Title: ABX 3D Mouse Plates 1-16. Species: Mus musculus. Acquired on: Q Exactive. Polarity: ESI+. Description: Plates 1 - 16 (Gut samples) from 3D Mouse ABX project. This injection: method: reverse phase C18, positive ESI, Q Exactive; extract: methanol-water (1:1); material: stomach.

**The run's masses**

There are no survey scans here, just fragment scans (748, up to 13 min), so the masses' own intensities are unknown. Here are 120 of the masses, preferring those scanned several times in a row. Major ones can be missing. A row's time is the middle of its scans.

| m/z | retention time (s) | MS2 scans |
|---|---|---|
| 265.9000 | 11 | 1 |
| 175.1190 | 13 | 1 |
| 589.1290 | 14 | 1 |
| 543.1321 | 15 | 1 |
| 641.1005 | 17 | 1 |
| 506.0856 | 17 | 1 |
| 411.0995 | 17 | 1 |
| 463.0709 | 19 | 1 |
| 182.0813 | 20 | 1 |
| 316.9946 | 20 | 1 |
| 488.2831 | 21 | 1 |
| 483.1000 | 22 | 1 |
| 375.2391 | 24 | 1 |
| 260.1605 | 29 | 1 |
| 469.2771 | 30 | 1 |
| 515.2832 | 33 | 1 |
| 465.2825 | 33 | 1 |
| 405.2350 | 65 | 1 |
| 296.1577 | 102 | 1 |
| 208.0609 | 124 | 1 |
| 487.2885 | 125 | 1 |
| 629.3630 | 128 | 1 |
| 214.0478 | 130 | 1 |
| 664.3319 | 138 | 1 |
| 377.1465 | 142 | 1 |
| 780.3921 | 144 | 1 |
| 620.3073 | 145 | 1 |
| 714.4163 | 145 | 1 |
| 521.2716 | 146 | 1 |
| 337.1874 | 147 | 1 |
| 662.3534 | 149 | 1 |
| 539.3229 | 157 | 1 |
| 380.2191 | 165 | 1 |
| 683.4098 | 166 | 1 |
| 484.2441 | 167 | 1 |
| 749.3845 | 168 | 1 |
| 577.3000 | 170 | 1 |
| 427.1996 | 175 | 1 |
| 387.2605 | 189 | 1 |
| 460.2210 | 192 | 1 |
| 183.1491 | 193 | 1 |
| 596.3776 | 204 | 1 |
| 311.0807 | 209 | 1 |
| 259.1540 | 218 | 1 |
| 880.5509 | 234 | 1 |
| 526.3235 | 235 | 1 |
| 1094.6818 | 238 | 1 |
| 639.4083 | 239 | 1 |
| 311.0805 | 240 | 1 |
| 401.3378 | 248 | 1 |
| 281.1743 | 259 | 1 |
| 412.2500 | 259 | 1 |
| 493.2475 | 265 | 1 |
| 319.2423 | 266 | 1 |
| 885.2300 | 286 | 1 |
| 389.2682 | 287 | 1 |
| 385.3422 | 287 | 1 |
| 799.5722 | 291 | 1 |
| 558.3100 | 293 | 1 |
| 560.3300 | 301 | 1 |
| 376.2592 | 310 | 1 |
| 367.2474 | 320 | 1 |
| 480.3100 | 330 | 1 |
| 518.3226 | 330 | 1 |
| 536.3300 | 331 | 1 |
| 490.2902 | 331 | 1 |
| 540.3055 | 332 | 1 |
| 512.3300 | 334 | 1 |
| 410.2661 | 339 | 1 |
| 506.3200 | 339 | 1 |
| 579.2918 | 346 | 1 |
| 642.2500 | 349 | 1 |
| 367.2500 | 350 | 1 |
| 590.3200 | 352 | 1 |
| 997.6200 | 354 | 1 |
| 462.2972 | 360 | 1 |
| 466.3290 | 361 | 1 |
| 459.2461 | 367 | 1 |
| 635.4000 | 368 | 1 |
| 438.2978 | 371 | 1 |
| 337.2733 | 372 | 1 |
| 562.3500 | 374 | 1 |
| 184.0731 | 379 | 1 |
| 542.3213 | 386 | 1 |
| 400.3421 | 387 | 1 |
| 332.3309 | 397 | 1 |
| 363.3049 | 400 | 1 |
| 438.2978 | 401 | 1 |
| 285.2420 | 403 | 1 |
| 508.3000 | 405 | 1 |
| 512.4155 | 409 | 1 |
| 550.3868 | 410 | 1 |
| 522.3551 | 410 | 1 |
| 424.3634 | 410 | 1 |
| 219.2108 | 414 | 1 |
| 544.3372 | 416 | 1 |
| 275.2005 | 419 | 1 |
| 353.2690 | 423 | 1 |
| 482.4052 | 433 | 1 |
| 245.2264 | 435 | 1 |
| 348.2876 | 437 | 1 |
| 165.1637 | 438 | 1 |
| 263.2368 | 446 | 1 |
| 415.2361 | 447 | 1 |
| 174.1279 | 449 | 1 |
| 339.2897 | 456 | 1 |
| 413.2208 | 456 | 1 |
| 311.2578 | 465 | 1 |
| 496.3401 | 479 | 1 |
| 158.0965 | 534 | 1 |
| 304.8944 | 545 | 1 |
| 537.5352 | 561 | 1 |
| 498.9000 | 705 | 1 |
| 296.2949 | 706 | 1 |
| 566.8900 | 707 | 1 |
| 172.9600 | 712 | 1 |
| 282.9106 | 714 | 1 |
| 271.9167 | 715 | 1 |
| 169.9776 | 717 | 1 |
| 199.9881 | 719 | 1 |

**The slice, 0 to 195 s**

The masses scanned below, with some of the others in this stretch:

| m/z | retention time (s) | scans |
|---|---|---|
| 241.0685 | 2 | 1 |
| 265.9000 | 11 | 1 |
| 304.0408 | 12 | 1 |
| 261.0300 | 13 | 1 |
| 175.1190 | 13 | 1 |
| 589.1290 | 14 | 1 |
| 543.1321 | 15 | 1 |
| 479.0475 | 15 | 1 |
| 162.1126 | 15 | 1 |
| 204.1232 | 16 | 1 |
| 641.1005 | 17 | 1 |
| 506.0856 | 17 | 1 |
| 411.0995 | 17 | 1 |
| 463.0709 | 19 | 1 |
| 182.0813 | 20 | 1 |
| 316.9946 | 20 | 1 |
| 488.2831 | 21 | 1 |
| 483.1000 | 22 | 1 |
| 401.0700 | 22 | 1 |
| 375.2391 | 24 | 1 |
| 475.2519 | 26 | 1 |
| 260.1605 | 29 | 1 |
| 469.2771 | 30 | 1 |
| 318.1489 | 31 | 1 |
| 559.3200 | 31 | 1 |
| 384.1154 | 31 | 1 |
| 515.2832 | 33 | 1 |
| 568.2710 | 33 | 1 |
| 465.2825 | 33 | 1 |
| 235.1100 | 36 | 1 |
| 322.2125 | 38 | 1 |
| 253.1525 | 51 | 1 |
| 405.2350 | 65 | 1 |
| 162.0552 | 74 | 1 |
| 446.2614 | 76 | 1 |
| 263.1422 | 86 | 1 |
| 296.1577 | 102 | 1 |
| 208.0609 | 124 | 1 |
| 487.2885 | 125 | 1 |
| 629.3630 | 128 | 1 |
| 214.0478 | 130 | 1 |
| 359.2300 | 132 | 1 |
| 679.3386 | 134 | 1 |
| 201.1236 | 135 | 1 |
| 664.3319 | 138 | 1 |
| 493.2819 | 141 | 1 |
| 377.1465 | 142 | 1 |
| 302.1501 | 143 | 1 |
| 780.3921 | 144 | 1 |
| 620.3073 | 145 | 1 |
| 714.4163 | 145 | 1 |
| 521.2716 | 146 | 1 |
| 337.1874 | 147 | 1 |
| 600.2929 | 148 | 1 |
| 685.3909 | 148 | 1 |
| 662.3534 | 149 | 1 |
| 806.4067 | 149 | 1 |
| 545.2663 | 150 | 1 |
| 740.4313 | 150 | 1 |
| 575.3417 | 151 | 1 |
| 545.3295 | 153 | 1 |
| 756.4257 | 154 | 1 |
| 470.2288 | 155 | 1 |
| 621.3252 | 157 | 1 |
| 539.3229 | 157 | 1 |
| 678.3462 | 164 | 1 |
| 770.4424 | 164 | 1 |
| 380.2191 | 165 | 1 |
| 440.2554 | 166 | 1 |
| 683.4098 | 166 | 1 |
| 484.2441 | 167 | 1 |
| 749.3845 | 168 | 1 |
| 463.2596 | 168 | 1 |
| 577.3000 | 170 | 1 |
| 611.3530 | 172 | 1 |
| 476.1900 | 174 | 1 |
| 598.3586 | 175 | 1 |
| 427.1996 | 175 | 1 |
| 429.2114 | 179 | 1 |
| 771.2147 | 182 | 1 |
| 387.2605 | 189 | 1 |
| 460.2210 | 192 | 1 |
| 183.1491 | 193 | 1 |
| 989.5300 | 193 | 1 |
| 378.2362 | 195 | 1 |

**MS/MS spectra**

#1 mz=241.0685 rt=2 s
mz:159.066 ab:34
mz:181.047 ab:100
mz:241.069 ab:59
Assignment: triacetin, CC(=O)OCC(COC(C)=O)OC(C)=O or a close isomer (C9H14O6, [M+Na]+). Estimated probability 0.96. Likely class: Glycerolipids.
Fragment ions:
159.066 = C7H11O4+ loss of C2H3NaO2
181.047 = C7H10NaO4+ loss of C2H4O2
241.069 = precursor
Ranked candidates for C9H14O6 [M+Na]+:
47% triacetin, CC(=O)OCC(COC(C)=O)OC(C)=O
53% something else

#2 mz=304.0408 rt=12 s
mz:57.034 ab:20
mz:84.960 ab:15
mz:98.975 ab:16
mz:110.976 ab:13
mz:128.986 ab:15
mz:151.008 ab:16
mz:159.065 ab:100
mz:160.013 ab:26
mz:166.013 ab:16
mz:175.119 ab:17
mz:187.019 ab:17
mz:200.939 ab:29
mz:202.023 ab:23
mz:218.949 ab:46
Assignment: By mass alone: 57.034 C3H5O+. Formula: undetermined. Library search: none.

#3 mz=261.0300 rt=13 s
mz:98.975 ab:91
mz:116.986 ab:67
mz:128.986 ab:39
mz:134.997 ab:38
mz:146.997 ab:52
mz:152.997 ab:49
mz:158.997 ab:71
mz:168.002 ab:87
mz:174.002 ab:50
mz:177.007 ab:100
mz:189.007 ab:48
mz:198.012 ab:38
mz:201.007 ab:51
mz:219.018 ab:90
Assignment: Formula: undetermined. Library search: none.

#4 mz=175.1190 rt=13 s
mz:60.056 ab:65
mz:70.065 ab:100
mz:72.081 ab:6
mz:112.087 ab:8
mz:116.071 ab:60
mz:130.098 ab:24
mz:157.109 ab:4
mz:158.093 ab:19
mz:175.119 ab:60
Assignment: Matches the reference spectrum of Arginine. Formula C6H14N4O2, ion [M+H]+, structure C(N)(CCCNC(=N)N)C(=O)O.
Fragment ions:
70.065 = C4H8N+ loss of C2H7N3O2
72.081 = C4H10N+ loss of C2H5N3O2
112.087 = C5H10N3+ loss of CH5NO2
116.071 = C5H10NO2+ from *CCCC(N)C(=O)O
130.098 = C5H12N3O+ loss of CH3NO
157.109 = C6H13N4O+ loss of H2O
158.093 = C6H12N3O2+ loss of NH3
175.119 = precursor

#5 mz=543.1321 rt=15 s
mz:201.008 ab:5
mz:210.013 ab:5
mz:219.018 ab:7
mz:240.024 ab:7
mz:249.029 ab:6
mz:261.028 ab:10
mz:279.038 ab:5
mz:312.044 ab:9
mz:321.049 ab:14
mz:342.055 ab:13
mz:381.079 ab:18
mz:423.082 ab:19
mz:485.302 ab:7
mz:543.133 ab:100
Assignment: Ion formula C21H28NaO15+; adduct and structure open. This scan alone may not settle the call.

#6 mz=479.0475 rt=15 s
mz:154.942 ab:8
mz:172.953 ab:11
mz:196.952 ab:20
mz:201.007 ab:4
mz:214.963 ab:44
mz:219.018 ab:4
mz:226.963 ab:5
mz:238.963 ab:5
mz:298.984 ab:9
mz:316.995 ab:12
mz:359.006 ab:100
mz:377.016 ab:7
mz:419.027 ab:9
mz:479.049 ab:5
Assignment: Reads as inorganic or metal-containing ion. This scan alone may not settle the call. Estimated probability 0.70.

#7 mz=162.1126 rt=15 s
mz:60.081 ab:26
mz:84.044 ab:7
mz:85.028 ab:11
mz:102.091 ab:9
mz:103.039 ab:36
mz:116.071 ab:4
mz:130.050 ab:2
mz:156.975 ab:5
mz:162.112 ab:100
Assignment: Ion formula C7H16NO3+; adduct and structure open. Estimated probability 1.00.
Fragment ions:
60.081 = C3H10N+ loss of C4H6O3
84.044 = C4H6NO+
85.028 = C4H5O2+
102.091 = C5H12NO+ loss of C2H4O2
103.039 = C4H7O3+ loss of C3H9N
116.071 = C5H10NO2+ loss of C2H6O
162.112 = precursor

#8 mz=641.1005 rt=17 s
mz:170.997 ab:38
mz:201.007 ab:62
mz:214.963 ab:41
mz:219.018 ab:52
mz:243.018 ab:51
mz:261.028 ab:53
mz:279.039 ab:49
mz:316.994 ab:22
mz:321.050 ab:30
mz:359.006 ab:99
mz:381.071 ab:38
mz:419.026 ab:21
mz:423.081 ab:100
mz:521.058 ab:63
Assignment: Losses from the precursor: C12H20O10 to 316.994. Formula: undetermined. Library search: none.

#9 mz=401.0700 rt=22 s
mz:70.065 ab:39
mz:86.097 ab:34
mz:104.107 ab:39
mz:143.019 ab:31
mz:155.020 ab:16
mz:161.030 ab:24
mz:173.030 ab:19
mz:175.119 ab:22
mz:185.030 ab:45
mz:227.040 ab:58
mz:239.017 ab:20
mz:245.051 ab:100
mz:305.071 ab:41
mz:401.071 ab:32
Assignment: Losses from the precursor: C6H10O5 to 239.017. Formula candidates: C10H18N4O11P+, score 0.55. If right, neutral C10H17N4O11P, [M+H]+. If C10H18N4O11P+: fragments: 185.030 C4H9O8+, 175.119 C6H15N4O2+, 104.107 C5H14NO+, 86.097 C5H12N+, 70.065 C4H8N+. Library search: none.

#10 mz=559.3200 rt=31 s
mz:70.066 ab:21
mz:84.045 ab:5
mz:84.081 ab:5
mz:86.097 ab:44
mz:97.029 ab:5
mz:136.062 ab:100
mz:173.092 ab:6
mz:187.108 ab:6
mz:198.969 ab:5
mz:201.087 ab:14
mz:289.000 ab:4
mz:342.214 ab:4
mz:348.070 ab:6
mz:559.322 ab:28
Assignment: Tentative composition C23H43N8O8+. This ion alone may not settle the call. Estimated probability 0.82.
Fragment ions:
70.066 = C4H8N+
84.045 = C4H6NO+
84.081 = C5H10N+
86.097 = C5H12N+
97.029 = C5H5O2+
136.062 = C5H6N5+
173.092 = C7H13N2O3+
187.108 = C8H15N2O3+
201.087 = C8H13N2O4+
342.214 = C15H28N5O4+
559.322 = precursor

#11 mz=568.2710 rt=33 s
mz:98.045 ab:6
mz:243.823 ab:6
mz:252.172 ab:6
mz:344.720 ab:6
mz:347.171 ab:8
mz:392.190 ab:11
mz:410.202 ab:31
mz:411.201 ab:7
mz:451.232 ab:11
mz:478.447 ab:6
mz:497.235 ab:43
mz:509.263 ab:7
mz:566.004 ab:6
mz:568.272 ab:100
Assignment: C22H39N7NaO9+; most likely C22H39N7O9 as [M+Na]+. No structure assigned. Estimated probability 0.91. Likely class: Polypeptides. This ion alone may not settle the call.
Fragment ions:
252.172 = C16H23NNa+
451.232 = C20H31N6O6+
568.272 = precursor

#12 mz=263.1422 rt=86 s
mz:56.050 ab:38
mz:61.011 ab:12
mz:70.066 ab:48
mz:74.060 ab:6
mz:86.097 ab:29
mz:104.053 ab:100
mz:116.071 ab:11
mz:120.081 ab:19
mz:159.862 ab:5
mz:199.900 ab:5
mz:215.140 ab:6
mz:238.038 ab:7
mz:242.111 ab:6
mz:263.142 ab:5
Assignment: C11H23N2O3S+; most likely C11H22N2O3S as [M+H]+. No structure assigned. Estimated probability 0.97. Likely class: Carboxylic acids and derivatives.
Fragment ions:
56.050 = C3H6N+
61.011 = C2H5S+
70.066 = C4H8N+ loss of C7H15NO3S
74.060 = C3H8NO+ loss of C8H15NO2S
86.097 = C5H12N+ loss of C6H11NO3S
104.053 = C4H10NS+ loss of C7H13NO3
116.071 = C5H10NO2+ loss of C6H13NOS
120.081 = C8H10N+
215.140 = C10H19N2O3+ loss of CH4S
263.142 = precursor
Ranked candidates for C11H22N2O3S [M+H]+:
42% methionylisoleucine, CCC(C)C(NC(=O)C(N)CCSC)C(=O)O
58% something else

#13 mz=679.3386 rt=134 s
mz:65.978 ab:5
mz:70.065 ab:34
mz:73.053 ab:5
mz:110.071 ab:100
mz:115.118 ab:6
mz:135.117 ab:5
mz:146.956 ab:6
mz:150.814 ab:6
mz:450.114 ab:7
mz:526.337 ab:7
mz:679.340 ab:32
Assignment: C28H48N8NaO10+; most likely C28H48N8O10 as [M+Na]+. No structure assigned. Estimated probability 0.91. Likely class: Polypeptides. This ion alone may not settle the call.
Fragment ions:
70.065 = C4H8N+
110.071 = C5H8N3+
135.117 = C10H15+
450.114 = C17H21N3NaO10+
679.340 = precursor

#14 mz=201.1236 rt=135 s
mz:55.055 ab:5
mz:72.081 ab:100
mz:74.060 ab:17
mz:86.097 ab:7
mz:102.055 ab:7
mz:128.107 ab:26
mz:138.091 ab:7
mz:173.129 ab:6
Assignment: Level 3: related to the [M+H]+ ion of ValylIsoleucine, CCC(C)C(NC(=O)C(N)C(C)C)C(=O)O, with -C2H6 (-30.0470 Da). Formula C9H16N2O3, [M+H]+. The formula is firmer than the structure.
Fragment ions:
55.055 = C4H7+ loss of C5H10N2O3
72.081 = C4H10N+ loss of C5H7NO3
74.060 = C3H8NO+ loss of C6H9NO2
86.097 = C5H12N+ loss of C4H5NO3
102.055 = C4H8NO2+ loss of C5H9NO

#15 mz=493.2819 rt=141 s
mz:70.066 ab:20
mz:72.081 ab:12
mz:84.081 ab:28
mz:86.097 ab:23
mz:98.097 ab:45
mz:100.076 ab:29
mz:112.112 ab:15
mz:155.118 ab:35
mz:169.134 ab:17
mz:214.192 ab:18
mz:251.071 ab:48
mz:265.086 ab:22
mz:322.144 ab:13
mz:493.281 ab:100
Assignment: C28H37N4O4+; most likely C28H36N4O4 as [M+H]+. No structure assigned. Estimated probability 0.95.
Fragment ions:
70.066 = C4H8N+
72.081 = C4H10N+
84.081 = C5H10N+
86.097 = C5H12N+
98.097 = C6H12N+
100.076 = C5H10NO+
112.112 = C7H14N+
155.118 = C8H15N2O+
169.134 = C9H17N2O+
214.192 = C11H24N3O+
251.071 = C16H11O3+
265.086 = C17H13O3+
322.144 = C20H20NO3+ loss of C8H17N3O
493.281 = precursor
Ranked candidates for C28H36N4O4 [M+H]+:
28% O=C1C2c3cc(ccc3OC2c2ccc(O)cc2)C2CC(O)=NCCCN1CCCCNCCCN2
17% O=C1CC2NCCCNCCCCN(CCCN1)C(=O)C=Cc1ccc(O)c(c1)Oc1ccc2cc1
5% O=C1CC2NCCCCNCCCN(CCCN1)C(=O)C1c3cc2ccc3OC1c1ccc(O)cc1
4% O=C1CC2NCCCNCCCCN(CCCN1)C(=O)C1c3c(cccc32)OC1c1ccc(O)cc1
46% something else

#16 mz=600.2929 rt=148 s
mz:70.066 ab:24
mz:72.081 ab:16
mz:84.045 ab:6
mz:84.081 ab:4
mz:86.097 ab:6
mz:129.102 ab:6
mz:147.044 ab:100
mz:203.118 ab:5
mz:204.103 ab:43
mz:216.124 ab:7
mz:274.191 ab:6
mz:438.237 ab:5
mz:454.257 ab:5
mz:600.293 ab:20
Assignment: Tentative composition C31H42N3O9+. Estimated probability 0.59.
Fragment ions:
70.066 = C4H8N+
72.081 = C4H10N+
84.045 = C4H6NO+
84.081 = C5H10N+
86.097 = C5H12N+
129.102 = C6H13N2O+
147.044 = C9H7O2+
203.118 = C12H15N2O+
204.103 = C12H14NO2+
216.124 = C10H18NO4+
274.191 = C16H24N3O+
438.237 = C25H32N3O4+ loss of C6H10O5
454.257 = C22H36N3O7+ loss of C9H6O2
600.293 = precursor

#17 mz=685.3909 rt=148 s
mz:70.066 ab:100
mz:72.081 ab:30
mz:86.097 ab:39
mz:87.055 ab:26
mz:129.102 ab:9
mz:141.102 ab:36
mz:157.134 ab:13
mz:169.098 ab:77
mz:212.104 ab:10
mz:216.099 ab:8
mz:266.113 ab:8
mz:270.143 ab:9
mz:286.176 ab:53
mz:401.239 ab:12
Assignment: By mass alone: 169.098 C8H13N2O2+, 157.134 C8H17N2O+, 141.102 C7H13N2O+, 87.055 C3H7N2O+, 86.097 C5H12N+, 72.081 C4H10N+, 70.066 C4H8N+. Formula: undetermined. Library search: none.

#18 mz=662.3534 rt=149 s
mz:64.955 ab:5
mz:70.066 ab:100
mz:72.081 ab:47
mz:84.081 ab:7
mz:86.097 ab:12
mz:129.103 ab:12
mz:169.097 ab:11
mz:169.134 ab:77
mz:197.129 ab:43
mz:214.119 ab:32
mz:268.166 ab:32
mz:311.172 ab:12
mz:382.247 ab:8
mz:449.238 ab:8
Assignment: Tentative composition C31H48N7O9+. Estimated probability 0.77.
Fragment ions:
70.066 = C4H8N+
72.081 = C4H10N+
84.081 = C5H10N+
86.097 = C5H12N+
129.103 = C6H13N2O+
169.097 = C8H13N2O2+
169.134 = C9H17N2O+
197.129 = C10H17N2O2+
214.119 = C9H16N3O3+
268.166 = C13H22N3O3+
311.172 = C14H23N4O4+

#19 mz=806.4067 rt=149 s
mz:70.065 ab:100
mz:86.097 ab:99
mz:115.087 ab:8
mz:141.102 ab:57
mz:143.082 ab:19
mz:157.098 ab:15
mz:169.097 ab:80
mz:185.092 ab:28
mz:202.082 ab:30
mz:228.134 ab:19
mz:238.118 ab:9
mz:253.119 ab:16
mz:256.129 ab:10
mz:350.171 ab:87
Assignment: Tentative composition C36H56N9O12+. Estimated probability 0.59.
Fragment ions:
70.065 = C4H8N+
86.097 = C5H12N+
115.087 = C5H11N2O+
141.102 = C7H13N2O+
143.082 = C6H11N2O2+
157.098 = C7H13N2O2+
169.097 = C8H13N2O2+
185.092 = C8H13N2O3+
202.082 = C7H12N3O4+
228.134 = C10H18N3O3+
238.118 = C11H16N3O3+
256.129 = C11H18N3O4+

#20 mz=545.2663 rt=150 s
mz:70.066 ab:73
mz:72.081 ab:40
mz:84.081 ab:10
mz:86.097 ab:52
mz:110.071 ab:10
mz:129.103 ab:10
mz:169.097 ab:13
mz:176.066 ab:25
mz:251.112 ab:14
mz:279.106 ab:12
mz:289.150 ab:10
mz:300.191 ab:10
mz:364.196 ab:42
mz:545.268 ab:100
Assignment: By mass alone: 169.097 C8H13N2O2+, 129.103 C6H13N2O+, 110.071 C5H8N3+, 86.097 C5H12N+, 84.081 C5H10N+, 72.081 C4H10N+, 70.066 C4H8N+. Formula candidates: C20H41N4O13+, score 0.15. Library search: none.

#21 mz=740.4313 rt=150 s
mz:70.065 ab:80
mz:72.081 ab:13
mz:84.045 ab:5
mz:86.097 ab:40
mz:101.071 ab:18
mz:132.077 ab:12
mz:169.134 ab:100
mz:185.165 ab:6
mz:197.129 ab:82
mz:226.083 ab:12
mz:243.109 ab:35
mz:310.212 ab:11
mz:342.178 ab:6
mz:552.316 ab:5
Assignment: C33H58N9O10+; most likely C33H57N9O10 as [M+H]+. No structure assigned. Estimated probability 0.95. Likely class: Polypeptides.
Fragment ions:
70.065 = C4H8N+
72.081 = C4H10N+
84.045 = C4H6NO+
86.097 = C5H12N+
101.071 = C4H9N2O+
132.077 = C4H10N3O2+
169.134 = C9H17N2O+
185.165 = C10H21N2O+
197.129 = C10H17N2O2+
226.083 = C9H12N3O4+
243.109 = C9H15N4O4+
310.212 = C16H28N3O3+

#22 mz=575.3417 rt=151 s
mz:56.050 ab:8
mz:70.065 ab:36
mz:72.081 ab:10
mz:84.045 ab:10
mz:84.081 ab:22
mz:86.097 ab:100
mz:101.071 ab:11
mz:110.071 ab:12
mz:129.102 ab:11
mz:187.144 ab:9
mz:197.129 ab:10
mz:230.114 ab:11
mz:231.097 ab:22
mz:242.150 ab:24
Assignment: C25H47N6O9+; most likely C25H46N6O9 as [M+H]+. No structure assigned. Estimated probability 0.77.
Fragment ions:
56.050 = C3H6N+
70.065 = C4H8N+
72.081 = C4H10N+
84.045 = C4H6NO+
84.081 = C5H10N+
86.097 = C5H12N+
101.071 = C4H9N2O+
110.071 = C5H8N3+
129.102 = C6H13N2O+
187.144 = C9H19N2O2+
197.129 = C10H17N2O2+
230.114 = C9H16N3O4+
231.097 = C9H15N2O5+
242.150 = C11H20N3O3+
Ranked candidates for C25H46N6O9 [M+H]+:
5% CCC(C)C(N)C(=O)NC(C(=O)NC(CC(C)C)C(=O)NC(C(=O)NC(CCC(N)=O)C(=O)O)C(C)O)C(C)O
5% CC(C)CC(N)C(=O)NC(C(=O)NC(CC(C)C)C(=O)NC(CCC(N)=O)C(=O)NC(C(=O)O)C(C)O)C(C)O (in silico)
90% something else

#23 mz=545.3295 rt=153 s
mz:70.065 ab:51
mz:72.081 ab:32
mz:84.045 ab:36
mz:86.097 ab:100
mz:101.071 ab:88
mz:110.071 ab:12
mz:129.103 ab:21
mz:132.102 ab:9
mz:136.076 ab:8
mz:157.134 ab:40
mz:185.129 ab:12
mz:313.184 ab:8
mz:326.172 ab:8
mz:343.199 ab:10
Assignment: C24H45N6O8+; most likely C24H44N6O8 as [M+H]+. No structure assigned. Estimated probability 0.98.
Fragment ions:
70.065 = C4H8N+
72.081 = C4H10N+
84.045 = C4H6NO+
86.097 = C5H12N+
101.071 = C4H9N2O+
110.071 = C5H8N3+
129.103 = C6H13N2O+
132.102 = C6H14NO2+
136.076 = C8H10NO+
157.134 = C8H17N2O+
185.129 = C9H17N2O2+
313.184 = C9H25N6O6+
326.172 = C15H24N3O5+

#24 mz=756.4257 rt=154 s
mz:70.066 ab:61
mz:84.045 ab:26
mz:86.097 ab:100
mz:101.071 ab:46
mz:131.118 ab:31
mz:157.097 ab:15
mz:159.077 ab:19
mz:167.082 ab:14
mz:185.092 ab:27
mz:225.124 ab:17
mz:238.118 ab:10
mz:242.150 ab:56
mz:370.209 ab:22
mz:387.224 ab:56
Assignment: C33H58N9O11+; most likely C33H57N9O11 as [M+H]+. No structure assigned. Estimated probability 0.89. Likely class: Polypeptides.
Fragment ions:
70.066 = C4H8N+
84.045 = C4H6NO+
86.097 = C5H12N+
101.071 = C4H9N2O+
131.118 = C6H15N2O+
157.097 = C7H13N2O2+
159.077 = C6H11N2O3+
167.082 = C8H11N2O2+
185.092 = C8H13N2O3+
225.124 = C11H17N2O3+
238.118 = C11H16N3O3+
242.150 = C11H20N3O3+

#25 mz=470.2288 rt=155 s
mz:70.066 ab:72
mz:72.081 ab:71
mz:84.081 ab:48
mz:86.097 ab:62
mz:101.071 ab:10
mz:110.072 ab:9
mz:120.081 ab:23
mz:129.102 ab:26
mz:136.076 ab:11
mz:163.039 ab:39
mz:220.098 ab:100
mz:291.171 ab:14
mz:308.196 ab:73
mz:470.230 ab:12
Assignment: Tentatively NCCCCN(CCCNC(=O)C=Cc1ccc(O)c(O)c1)C(=O)C=Cc1ccc(O)c(O)c1 or a related isomer (C25H31N3O6, [M+H]+). Estimated probability 0.51.
Fragment ions:
70.066 = C4H8N+
72.081 = C4H10N+
84.081 = C5H10N+
86.097 = C5H12N+
101.071 = C4H9N2O+
110.072 = C5H8N3+
120.081 = C8H10N+
129.102 = C6H13N2O+
136.076 = C8H10NO+
163.039 = C9H7O3+
220.098 = C12H14NO3+
291.171 = C16H23N2O3+ loss of C9H9NO3
308.196 = C16H26N3O3+ loss of C9H6O3
470.230 = precursor
Ranked candidates for C25H31N3O6 [M+H]+:
11% NCCCCN(CCCNC(=O)C=Cc1ccc(O)c(O)c1)C(=O)C=Cc1ccc(O)c(O)c1
4% NCCCCNCCCN(C(=O)C=Cc1ccc(O)c(O)c1)C(=O)C=Cc1ccc(O)c(O)c1
3% NCCCN(CCCCNC(=O)C=Cc1ccc(O)c(O)c1)C(=O)C=Cc1ccc(O)c(O)c1
82% something else

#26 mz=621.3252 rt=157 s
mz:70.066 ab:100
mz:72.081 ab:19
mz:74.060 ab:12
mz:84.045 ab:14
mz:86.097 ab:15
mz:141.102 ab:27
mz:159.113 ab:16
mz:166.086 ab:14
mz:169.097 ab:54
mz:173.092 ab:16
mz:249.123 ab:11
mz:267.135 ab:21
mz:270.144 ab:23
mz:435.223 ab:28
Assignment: C29H45N6O9+; most likely C29H44N6O9 as [M+H]+. No structure assigned. Estimated probability 0.94. Likely class: Polypeptides.
Fragment ions:
70.066 = C4H8N+
72.081 = C4H10N+
74.060 = C3H8NO+
84.045 = C4H6NO+
86.097 = C5H12N+
141.102 = C7H13N2O+
159.113 = C7H15N2O2+
166.086 = C9H12NO2+
169.097 = C8H13N2O2+
173.092 = C7H13N2O3+
249.123 = C13H17N2O3+
435.223 = C21H31N4O6+ loss of C8H14N2O3
Ranked candidates for C29H44N6O9 [M+H]+:
12% CC(NC(=O)C1CCCN1C(=O)C(CO)NC(=O)C(N)C(C)C)C(=O)NC(C(=O)NC(Cc1ccccc1)C(=O)O)C(C)O (in silico)
88% something else

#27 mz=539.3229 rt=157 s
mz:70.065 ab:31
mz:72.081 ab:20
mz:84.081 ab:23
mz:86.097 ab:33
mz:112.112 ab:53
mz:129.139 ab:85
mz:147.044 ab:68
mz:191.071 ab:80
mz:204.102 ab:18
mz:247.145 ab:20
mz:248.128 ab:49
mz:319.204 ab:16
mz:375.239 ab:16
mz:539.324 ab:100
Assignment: C30H43N4O5+; most likely C30H42N4O5 as [M+H]+. No structure assigned. Estimated probability 0.93.
Fragment ions:
70.065 = C4H8N+
72.081 = C4H10N+
84.081 = C5H10N+
86.097 = C5H12N+
112.112 = C7H14N+
129.139 = C7H17N2+
147.044 = C9H7O2+
191.071 = C11H11O3+
204.102 = C12H14NO2+
247.145 = C14H19N2O2+
248.128 = C14H18NO3+
319.204 = C21H25N3+•
375.239 = C20H31N4O3+ loss of C10H12O2
539.324 = precursor

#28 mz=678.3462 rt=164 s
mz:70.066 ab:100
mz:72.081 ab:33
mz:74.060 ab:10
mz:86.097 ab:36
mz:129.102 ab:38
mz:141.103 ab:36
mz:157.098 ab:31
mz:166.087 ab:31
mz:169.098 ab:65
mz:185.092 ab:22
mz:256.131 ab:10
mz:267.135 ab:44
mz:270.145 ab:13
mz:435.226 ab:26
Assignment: C31H48N7O10+; most likely C31H47N7O10 as [M+H]+. No structure assigned. Estimated probability 0.91. Likely class: Polypeptides.
Fragment ions:
70.066 = C4H8N+
72.081 = C4H10N+
74.060 = C3H8NO+
86.097 = C5H12N+
129.102 = C6H13N2O+
141.103 = C7H13N2O+
157.098 = C7H13N2O2+
166.087 = C9H12NO2+
169.098 = C8H13N2O2+
185.092 = C8H13N2O3+
Ranked candidates for C31H47N7O10 [M+H]+:
18% CC(NC(=O)C1CCCN1C(=O)C(CO)NC(=O)C(NC(=O)CN)C(C)C)C(=O)NC(C(=O)NC(Cc1ccccc1)C(=O)O)C(C)O (in silico)
82% something else

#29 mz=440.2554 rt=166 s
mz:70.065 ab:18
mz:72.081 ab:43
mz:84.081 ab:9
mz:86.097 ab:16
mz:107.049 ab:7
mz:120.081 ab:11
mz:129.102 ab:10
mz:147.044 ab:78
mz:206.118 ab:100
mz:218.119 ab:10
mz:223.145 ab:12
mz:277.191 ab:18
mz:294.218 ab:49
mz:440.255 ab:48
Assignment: C25H34N3O4+; most likely C25H33N3O4 as [M+H]+. No structure assigned. Estimated probability 0.92.
Fragment ions:
70.065 = C4H8N+
72.081 = C4H10N+
84.081 = C5H10N+
86.097 = C5H12N+
107.049 = C7H7O+
120.081 = C8H10N+
129.102 = C6H13N2O+
147.044 = C9H7O2+
206.118 = C12H16NO2+
218.119 = C13H16NO2+
223.145 = C12H19N2O2+
277.191 = C16H25N2O2+ loss of C9H9NO2
294.218 = C16H28N3O2+ loss of C9H6O2
440.255 = precursor
Ranked candidates for C25H33N3O4 [M+H]+:
6% O=C(C=Cc1ccc(O)cc1)NCCCCNCCCNC(=O)CCc1ccc(O)cc1 (in silico)
4% NCCCCN(CCCNC(=O)CCc1ccc(O)cc1)C(=O)C=Cc1ccc(O)cc1 (in silico)
90% something else

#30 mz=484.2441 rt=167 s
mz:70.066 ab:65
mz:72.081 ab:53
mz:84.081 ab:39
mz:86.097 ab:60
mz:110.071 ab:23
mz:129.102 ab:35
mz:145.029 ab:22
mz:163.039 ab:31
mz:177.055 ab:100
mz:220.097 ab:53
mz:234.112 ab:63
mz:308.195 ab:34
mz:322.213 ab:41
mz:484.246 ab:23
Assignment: Ion formula C26H34N3O6+; adduct and structure open. Estimated probability 1.00.
Fragment ions:
70.066 = C4H8N+
72.081 = C4H10N+
84.081 = C5H10N+
86.097 = C5H12N+
110.071 = C5H8N3+
129.102 = C6H13N2O+
145.029 = C9H5O2+
163.039 = C9H7O3+
177.055 = C10H9O3+
220.097 = C12H14NO3+
234.112 = C13H16NO3+
322.213 = C17H28N3O3+ loss of C9H6O3
484.246 = precursor

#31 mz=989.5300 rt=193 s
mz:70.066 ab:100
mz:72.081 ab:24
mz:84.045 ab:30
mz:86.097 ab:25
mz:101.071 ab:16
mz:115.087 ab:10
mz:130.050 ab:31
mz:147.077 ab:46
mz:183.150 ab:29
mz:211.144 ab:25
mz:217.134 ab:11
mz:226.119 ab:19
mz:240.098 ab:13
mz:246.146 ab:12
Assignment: Tentative composition C54H74N6NaO10+. This ion alone may not settle the call. Estimated probability 0.61.
Fragment ions:
70.066 = C4H8N+
72.081 = C4H10N+
84.045 = C4H6NO+
86.097 = C5H12N+
101.071 = C4H9N2O+
115.087 = C5H11N2O+
130.050 = C5H8NO3+
147.077 = C5H11N2O3+
183.150 = C10H19N2O+
211.144 = C11H19N2O2+
217.134 = C13H17N2O+
226.119 = C10H16N3O3+
240.098 = C10H14N3O4+
246.146 = C10H20N3O4+

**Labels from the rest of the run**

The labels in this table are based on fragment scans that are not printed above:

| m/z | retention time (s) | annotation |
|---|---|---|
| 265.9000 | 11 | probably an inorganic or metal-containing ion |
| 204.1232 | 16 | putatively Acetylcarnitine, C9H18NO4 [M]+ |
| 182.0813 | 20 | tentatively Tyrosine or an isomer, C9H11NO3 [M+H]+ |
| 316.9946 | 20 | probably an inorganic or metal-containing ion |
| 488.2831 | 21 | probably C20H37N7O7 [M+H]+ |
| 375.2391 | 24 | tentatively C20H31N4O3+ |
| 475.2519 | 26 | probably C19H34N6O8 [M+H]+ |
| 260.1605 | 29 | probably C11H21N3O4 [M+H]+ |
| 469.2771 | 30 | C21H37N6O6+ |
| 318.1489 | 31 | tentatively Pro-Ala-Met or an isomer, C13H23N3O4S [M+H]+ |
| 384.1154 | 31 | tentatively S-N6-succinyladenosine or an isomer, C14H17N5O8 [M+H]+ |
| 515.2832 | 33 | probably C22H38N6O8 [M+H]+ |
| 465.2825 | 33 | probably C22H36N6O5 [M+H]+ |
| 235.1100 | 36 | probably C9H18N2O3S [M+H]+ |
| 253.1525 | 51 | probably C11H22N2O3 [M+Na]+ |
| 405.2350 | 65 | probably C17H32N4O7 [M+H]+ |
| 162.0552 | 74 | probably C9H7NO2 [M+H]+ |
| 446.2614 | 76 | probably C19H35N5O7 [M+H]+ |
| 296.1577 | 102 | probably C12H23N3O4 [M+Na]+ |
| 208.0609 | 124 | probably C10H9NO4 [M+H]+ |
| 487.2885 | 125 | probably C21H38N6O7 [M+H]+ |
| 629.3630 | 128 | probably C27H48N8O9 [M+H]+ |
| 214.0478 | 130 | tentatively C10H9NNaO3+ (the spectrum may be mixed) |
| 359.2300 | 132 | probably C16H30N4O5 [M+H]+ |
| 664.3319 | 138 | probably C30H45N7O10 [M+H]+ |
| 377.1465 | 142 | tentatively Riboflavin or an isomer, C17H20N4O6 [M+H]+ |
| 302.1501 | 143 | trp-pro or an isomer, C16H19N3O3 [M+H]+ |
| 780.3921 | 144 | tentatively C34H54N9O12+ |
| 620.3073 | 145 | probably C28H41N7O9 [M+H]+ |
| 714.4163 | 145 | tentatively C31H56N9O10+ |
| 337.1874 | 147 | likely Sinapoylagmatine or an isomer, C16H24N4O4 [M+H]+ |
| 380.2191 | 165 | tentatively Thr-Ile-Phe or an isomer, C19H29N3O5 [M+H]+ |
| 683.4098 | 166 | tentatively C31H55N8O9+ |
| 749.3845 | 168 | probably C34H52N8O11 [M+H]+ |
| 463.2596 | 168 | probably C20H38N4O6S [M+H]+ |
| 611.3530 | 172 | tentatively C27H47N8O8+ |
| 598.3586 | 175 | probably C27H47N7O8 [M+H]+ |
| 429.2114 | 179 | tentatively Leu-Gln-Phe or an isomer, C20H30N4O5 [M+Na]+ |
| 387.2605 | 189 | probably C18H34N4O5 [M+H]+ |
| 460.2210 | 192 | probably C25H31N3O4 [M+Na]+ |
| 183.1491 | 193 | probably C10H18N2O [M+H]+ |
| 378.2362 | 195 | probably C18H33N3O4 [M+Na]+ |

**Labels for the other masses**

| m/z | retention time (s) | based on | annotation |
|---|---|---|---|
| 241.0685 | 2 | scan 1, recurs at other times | triacetin or an isomer, C9H14O6 [M+Na]+ (perhaps background, or a peak's tail) |
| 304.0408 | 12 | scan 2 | no label |
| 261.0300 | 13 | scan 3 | no label |
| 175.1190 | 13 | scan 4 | putatively Arginine, C6H14N4O2 [M+H]+ |
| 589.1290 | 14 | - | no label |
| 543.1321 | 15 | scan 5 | probably C21H28NaO15+ |
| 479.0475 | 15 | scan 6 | probably an inorganic or metal-containing ion |
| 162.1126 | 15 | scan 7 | C7H16NO3+ |
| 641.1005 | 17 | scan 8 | no label |
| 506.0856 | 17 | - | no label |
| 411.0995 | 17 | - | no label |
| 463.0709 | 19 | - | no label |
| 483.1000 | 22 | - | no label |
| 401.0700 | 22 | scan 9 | no label |
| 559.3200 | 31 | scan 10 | tentatively C23H43N8O8+ |
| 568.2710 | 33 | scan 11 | probably C22H39N7O9 [M+Na]+ |
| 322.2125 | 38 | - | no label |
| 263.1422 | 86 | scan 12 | probably C11H22N2O3S [M+H]+ |
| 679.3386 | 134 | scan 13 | probably C28H48N8O10 [M+Na]+ |
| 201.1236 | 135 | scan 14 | probably C9H16N2O3 [M+H]+ |
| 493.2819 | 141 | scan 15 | probably C28H36N4O4 [M+H]+ |
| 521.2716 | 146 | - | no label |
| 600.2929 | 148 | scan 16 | tentatively C31H42N3O9+ |
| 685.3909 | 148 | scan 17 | no label |
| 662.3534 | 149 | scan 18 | tentatively C31H48N7O9+ |
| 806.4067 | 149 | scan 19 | tentatively C36H56N9O12+ |
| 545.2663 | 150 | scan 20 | no label |
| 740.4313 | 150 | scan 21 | probably C33H57N9O10 [M+H]+ |
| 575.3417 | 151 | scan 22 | probably C25H46N6O9 [M+H]+ |
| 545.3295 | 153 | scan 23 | probably C24H44N6O8 [M+H]+ |
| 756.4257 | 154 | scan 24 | probably C33H57N9O11 [M+H]+ |
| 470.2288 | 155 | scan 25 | tentatively NCCCCN(CCCNC(=O)C=Cc1ccc(O)c(O)c1)C(=O)C=Cc1ccc(O)c(O)c1 or an isomer, C25H31N3O6 [M+H]+ |
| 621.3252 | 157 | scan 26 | probably C29H44N6O9 [M+H]+ |
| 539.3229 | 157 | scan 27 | probably C30H42N4O5 [M+H]+ |
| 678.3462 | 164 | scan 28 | probably C31H47N7O10 [M+H]+ |
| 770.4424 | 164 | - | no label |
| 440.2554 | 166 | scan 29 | probably C25H33N3O4 [M+H]+ |
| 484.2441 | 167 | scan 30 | C26H34N3O6+ |
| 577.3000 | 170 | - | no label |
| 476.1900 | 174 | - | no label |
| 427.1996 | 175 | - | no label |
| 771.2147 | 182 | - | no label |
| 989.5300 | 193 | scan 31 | tentatively C54H74N6NaO10+ |